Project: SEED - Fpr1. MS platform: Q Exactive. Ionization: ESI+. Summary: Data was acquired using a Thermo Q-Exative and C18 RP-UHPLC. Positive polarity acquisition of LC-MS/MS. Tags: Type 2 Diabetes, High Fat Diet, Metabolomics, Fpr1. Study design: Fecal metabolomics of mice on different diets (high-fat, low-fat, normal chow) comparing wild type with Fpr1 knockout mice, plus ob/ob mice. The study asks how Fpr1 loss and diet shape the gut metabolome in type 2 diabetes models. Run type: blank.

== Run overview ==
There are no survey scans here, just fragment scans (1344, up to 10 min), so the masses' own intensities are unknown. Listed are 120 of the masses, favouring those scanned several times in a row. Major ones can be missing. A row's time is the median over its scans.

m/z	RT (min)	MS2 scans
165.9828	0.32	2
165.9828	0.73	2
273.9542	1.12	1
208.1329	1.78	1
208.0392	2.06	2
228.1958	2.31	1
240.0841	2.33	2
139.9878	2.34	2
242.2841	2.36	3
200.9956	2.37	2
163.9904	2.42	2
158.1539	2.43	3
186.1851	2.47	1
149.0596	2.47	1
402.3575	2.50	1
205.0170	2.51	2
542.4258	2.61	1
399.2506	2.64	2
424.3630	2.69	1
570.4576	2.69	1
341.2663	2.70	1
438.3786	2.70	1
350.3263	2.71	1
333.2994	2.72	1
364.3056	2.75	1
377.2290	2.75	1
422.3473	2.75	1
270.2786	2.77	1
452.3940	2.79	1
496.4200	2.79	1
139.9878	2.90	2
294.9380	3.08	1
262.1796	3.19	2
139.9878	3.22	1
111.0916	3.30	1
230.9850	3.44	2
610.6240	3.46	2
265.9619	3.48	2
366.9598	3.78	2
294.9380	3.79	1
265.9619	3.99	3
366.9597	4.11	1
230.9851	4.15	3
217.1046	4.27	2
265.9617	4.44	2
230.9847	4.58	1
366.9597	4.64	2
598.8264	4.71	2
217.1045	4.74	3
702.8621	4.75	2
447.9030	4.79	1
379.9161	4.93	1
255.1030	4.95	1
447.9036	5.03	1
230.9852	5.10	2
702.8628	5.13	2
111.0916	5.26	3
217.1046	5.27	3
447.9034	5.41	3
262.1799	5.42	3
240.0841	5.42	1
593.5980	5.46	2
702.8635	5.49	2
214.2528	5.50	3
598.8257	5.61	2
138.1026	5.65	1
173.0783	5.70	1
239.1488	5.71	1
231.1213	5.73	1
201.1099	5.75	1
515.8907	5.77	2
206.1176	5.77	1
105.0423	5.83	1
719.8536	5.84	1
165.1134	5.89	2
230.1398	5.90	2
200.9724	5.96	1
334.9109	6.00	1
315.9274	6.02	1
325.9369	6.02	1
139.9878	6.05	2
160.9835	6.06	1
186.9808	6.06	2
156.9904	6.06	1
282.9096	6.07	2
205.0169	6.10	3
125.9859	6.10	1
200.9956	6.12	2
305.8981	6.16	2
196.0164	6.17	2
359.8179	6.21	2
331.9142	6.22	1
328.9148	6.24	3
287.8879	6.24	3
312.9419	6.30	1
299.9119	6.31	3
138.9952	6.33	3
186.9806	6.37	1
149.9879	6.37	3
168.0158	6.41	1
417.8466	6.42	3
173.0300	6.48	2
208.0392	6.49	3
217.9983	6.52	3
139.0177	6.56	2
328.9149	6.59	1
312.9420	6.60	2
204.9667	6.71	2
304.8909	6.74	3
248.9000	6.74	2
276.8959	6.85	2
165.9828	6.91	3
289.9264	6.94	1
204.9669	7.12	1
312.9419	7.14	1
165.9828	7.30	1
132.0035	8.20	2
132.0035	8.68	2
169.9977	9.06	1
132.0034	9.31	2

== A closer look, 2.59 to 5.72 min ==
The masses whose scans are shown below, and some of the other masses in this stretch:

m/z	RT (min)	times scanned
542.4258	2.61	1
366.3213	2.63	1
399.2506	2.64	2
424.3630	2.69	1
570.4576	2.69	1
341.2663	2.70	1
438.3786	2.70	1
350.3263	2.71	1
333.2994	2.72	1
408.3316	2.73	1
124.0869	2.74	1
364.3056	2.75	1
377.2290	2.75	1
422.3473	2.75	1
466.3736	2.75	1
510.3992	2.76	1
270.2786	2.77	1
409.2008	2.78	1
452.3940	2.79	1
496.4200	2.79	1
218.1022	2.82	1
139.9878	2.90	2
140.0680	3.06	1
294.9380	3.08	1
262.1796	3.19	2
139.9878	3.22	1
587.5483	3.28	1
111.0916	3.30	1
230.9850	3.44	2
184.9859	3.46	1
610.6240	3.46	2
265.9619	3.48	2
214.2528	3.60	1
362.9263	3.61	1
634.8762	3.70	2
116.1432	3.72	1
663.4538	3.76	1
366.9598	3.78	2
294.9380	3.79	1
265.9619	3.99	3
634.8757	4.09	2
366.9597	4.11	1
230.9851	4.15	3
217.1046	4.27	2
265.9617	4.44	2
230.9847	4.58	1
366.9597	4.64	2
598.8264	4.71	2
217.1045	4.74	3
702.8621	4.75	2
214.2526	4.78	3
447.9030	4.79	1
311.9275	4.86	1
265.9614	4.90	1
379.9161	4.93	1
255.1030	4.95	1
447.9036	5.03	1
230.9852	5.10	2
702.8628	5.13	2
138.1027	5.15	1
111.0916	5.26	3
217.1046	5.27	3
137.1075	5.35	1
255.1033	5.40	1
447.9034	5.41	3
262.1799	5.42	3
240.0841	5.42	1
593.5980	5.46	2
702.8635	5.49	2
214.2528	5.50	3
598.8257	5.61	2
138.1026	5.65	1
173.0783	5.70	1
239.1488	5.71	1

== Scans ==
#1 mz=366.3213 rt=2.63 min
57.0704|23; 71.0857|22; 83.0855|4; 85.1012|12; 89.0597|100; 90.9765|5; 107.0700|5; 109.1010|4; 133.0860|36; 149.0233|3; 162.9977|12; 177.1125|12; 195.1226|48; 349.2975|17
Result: Ion C19H44NO5+, likely [M+NH4]+ of C19H40O5; structure open. Estimated probability 0.96.
Candidates for C19H40O5 [M+NH4]+, with the chance of each:
  2-[2-[2-(2-undecoxyethoxy)ethoxy]ethoxy]ethanol, CCCCCCCCCCCOCCOCCOCCOCCO: 49%
  other: 51%

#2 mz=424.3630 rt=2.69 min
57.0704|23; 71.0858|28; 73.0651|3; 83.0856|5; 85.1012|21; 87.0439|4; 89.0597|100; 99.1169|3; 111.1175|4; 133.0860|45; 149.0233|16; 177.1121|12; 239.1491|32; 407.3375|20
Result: Fragment formulas: 407.3375 C22H47O6+, 239.1491 C10H23O6+, 85.1012 C6H13+, 83.0856 C6H11+, 71.0858 C5H11+, 57.0704 C4H9+. [M+NH4]+ of C22H46O6: Laureth-5, CCCCCCCCCCCCOCCOCCOCCOCCOCCO, or an isomer much like it. Estimated probability 0.92.
Candidates for C22H46O6 [M+NH4]+, with the chance of each:
  Laureth-5, CCCCCCCCCCCCOCCOCCOCCOCCOCCO: 34%
  CCCCCC(C)CCCCCOCCOCCOCCOCCOCCO: 7%
  CCCCCCCCC(C)CCOCCOCCOCCOCCOCCO: 6%
  CCCCCCC(C)CCCCOCCOCCOCCOCCOCCO: 3%
  other: 50%

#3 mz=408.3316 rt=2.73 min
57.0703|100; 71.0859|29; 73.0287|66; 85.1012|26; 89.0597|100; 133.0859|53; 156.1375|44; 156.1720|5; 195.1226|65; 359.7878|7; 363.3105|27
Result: Fragments: 73.0287 C3H5O2+, 57.0703 C4H9+. The ion is C21H46NO6+. Estimated probability 0.99. Class: Carboxylic acids and derivatives.

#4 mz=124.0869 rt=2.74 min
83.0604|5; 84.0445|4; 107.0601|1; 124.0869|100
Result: The ion is C6H10N3+. Estimated probability 1.00. Class: Diazines.

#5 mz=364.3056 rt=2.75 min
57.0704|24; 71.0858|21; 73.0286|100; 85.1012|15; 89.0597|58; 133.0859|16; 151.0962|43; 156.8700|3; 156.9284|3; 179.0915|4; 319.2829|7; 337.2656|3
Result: Assigned product ions: 151.0962 C6H15O4+, 73.0286 C3H5O2+, 71.0858 C5H11+, 57.0704 C4H9+. The ion is C19H42NO5+. Estimated probability 0.99.

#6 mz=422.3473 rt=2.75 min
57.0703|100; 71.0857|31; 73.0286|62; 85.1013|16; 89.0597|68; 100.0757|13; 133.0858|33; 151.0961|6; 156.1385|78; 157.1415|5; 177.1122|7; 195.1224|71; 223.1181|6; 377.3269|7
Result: Fragments: 195.1224 C8H19O5+, 156.1385 C9H18NO+, 57.0703 C4H9+. The ion is C22H48NO6+. Estimated probability 0.96. Class: Carboxylic acids and derivatives.

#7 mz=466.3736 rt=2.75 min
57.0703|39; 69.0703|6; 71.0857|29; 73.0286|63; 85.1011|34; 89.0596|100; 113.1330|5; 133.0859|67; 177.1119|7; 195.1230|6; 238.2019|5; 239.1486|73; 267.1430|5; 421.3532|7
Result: Fragment formulas: 239.1486 C10H23O6+, 85.1011 C6H13+, 73.0286 C3H5O2+, 57.0703 C4H9+. Ion C24H52NO7+, likely [M+NH4]+ of C24H48O7; structure open. Estimated probability 0.90.
Candidates for C24H48O7 [M+NH4]+, with the chance of each:
  CCCCCCCCCCCCCC(=O)OCCOCCOCCOCCOCCO: 7%
  CCCCCCCCCCCCCOCCOCCOCCOCCOCCOC=O (in silico): 7%
  CCCCCCCCCCCCOCCOCCOCCOCCOCCOC(C)=O: 4%
  other: 82%

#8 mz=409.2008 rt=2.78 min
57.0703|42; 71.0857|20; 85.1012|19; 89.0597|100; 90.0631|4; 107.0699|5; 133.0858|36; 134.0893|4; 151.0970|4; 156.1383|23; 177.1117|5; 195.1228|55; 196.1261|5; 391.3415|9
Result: C25H29O5+ fits the precursor's mass; [M+H]+ of C25H28O5. Structure not assigned.

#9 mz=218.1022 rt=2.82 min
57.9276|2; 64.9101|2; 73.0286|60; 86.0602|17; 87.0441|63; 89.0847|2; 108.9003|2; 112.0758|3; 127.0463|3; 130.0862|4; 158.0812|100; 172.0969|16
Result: Ion C9H16NO5+, likely [M+H]+ of C9H15NO5; structure open. Estimated probability 0.92. Class: Carboxylic acids and derivatives.

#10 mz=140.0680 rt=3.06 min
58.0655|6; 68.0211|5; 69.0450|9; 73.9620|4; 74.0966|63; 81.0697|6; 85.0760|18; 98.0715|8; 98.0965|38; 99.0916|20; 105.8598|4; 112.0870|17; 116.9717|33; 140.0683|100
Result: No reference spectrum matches. Formula: undetermined.

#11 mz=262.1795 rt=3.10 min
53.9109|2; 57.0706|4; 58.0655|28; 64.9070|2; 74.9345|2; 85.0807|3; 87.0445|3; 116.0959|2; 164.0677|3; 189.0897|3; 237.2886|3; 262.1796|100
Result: The ion is C16H24NO2+. A better scan would help confirm this. Estimated probability 0.96.

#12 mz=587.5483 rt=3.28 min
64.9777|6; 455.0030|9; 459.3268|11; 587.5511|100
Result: The ion is C36H72N2NaO2+. This ion alone may not settle the call.

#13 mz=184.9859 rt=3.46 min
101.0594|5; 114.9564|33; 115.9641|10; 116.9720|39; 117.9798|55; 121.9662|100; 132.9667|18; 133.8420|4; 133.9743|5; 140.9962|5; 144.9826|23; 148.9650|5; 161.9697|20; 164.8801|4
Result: Likely inorganic or metal-containing ion. Estimated probability 0.80.

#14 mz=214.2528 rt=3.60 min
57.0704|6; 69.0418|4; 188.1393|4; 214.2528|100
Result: The ion is C14H32N+.

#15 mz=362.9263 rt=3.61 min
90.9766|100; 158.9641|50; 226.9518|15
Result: Likely salt cluster ion. Estimated probability 0.94.

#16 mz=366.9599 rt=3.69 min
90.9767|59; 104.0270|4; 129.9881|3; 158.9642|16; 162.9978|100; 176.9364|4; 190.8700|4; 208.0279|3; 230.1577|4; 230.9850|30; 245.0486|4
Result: Likely inorganic or metal-containing ion. Estimated probability 0.80.

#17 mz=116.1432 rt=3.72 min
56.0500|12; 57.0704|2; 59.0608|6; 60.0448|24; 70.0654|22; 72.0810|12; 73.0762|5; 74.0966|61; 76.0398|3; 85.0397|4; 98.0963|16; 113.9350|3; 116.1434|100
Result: Ion C7H18N+, likely [M+H]+ of C7H17N; structure open.

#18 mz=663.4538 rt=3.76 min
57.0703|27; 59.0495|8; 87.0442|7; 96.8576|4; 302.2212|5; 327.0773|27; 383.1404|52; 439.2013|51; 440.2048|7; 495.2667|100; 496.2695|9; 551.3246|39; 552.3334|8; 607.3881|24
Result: Likely Tris(2,4-di-tert-butylphenyl)phosphate, CC(C)(C)c1ccc(OP(=O)(Oc2ccc(C(C)(C)C)cc2C(C)(C)C)Oc2ccc(C(C)(C)C)cc2C(C)(C)C)c(C(C)(C)C)c1 (C42H63O4P, [M+H]+). Estimated probability 0.81. Class: Organic phosphoric acids and derivatives.
Candidates for C42H63O4P [M+H]+, with the chance of each:
  Tris(2,4-di-tert-butylphenyl)phosphate, CC(C)(C)c1ccc(OP(=O)(Oc2ccc(C(C)(C)C)cc2C(C)(C)C)Oc2ccc(C(C)(C)C)cc2C(C)(C)C)c(C(C)(C)C)c1: 81%
  other: 19%

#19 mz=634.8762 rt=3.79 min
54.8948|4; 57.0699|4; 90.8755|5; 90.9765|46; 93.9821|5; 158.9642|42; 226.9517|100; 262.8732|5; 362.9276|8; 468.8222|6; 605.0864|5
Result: Likely salt cluster ion. Estimated probability 0.80.

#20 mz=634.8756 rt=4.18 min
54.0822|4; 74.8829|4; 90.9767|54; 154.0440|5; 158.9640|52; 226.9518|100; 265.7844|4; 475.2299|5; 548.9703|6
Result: Likely salt cluster ion. Estimated probability 0.80.

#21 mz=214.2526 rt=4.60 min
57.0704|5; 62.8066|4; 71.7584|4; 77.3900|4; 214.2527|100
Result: The ion is C14H32N+. A better scan would help confirm this.

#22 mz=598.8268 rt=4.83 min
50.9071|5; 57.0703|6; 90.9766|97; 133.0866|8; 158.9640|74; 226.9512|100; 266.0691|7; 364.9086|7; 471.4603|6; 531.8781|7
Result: Likely inorganic or metal-containing ion. Estimated probability 0.80.

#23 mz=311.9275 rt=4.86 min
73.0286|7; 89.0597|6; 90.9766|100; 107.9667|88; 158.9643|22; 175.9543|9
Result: Likely inorganic or metal-containing ion. Estimated probability 0.80.

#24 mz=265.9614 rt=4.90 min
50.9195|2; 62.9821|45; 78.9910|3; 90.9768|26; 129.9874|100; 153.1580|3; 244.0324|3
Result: Likely inorganic or metal-containing ion. Estimated probability 0.80.

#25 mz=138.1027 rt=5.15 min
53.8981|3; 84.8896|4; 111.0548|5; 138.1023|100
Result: Ion C7H12N3+, likely [M+H]+ of C7H11N3; structure open.

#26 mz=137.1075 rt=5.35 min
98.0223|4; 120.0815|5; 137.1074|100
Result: Tentative composition C8H13N2+. A better scan would help confirm this. Estimated probability 0.82.
Candidates for C8H12N2 [M+H]+, with the chance of each:
  betahistine, CNCCc1ccccn1: 26%
  other: 74%

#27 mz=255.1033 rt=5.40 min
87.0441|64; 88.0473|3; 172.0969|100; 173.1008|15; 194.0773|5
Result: [M+Na]+ of C10H17NO5; best candidate, uncertain: 2-[acetyl(2-acetyloxyethyl)amino]ethyl acetate, CC(=O)OCCN(CCOC(C)=O)C(C)=O. What was isolated is the M+1 isotope of that ion. Estimated probability 0.54.

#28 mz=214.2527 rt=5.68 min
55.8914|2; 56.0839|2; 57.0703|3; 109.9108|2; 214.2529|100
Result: The ion is C14H32N+.

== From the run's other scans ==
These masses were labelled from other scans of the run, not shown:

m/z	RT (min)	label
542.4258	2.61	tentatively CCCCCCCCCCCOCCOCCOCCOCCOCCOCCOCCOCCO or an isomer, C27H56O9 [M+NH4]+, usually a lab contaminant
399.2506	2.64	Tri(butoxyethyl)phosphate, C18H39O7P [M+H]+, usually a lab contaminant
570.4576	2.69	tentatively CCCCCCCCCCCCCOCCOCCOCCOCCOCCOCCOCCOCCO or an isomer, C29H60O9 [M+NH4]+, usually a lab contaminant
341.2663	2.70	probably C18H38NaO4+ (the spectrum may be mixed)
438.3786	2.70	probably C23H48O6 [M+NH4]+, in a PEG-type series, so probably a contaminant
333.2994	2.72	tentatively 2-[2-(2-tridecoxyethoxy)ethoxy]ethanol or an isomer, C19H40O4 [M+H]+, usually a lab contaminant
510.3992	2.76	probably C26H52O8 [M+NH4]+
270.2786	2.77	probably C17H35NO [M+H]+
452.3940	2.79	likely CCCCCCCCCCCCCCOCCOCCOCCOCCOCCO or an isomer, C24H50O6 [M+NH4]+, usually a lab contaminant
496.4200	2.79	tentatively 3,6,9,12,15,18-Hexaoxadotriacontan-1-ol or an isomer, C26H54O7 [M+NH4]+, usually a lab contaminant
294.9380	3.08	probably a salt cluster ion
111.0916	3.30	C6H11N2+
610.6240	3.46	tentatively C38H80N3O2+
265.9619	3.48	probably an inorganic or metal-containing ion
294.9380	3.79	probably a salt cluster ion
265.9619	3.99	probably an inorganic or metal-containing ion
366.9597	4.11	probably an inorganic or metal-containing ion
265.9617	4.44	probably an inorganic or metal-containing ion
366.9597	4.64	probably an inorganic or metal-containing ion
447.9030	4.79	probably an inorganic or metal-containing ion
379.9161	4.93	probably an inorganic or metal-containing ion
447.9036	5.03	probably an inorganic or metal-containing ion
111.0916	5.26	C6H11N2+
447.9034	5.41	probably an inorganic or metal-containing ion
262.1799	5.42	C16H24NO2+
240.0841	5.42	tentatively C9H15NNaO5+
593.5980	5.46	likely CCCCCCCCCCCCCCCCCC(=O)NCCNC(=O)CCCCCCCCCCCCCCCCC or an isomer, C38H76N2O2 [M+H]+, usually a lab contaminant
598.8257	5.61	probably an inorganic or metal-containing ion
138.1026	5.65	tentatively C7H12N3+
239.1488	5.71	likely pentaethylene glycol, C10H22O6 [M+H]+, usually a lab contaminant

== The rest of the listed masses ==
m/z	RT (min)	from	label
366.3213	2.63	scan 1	probably C19H40O5 [M+NH4]+
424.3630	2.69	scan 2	Laureth-5 or an isomer, C22H46O6 [M+NH4]+, usually a lab contaminant
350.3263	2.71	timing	probably [M+NH4]+ of the molecule that gives 333.2994 (tentatively 2-[2-(2-tridecoxyethoxy)ethoxy]ethanol or an isomer), usually a lab contaminant
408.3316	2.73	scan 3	C21H46NO6+
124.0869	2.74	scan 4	C6H10N3+
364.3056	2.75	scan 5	C19H42NO5+
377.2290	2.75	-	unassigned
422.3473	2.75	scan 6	C22H48NO6+
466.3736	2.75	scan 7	probably C24H48O7 [M+NH4]+
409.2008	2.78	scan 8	probably C25H28O5 [M+H]+
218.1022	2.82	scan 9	probably C9H15NO5 [M+H]+
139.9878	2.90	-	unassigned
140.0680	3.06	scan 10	unassigned
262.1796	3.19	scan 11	probably C16H24NO2+
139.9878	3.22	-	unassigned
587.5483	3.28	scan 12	probably C36H72N2NaO2+
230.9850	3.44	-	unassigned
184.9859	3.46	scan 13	probably an inorganic or metal-containing ion
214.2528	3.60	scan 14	probably C14H32N+
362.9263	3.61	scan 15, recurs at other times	probably a salt cluster ion (perhaps background, or a peak's tail)
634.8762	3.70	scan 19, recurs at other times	probably a salt cluster ion (perhaps background, or a peak's tail)
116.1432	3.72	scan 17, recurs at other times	probably C7H17N [M+H]+ (perhaps background, or a peak's tail)
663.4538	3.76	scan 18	likely Tris(2,4-di-tert-butylphenyl)phosphate, C42H63O4P [M+H]+, usually a lab contaminant
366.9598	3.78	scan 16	probably an inorganic or metal-containing ion
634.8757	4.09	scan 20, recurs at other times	probably a salt cluster ion (perhaps background, or a peak's tail)
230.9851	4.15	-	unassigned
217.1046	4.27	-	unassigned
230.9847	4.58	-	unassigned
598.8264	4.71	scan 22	probably an inorganic or metal-containing ion
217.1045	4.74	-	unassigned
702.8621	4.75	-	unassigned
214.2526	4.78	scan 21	probably C14H32N+
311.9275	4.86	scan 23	probably an inorganic or metal-containing ion
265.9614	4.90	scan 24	probably an inorganic or metal-containing ion
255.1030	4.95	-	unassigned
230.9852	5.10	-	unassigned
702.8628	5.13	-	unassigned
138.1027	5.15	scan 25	probably C7H11N3 [M+H]+
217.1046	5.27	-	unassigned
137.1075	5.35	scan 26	tentatively C8H13N2+
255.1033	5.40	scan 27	perhaps an isotope peak of C10H17NNaO5+
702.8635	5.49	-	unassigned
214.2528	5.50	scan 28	probably C14H32N+
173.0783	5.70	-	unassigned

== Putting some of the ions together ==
- At 2.72 min, 2 masses probably come from one molecule, tentatively 2-[2-(2-tridecoxyethoxy)ethoxy]ethanol or an isomer (C19H40O4), usually a lab contaminant: 333.2994 [M+H]+ and 350.3263 [M+NH4]+.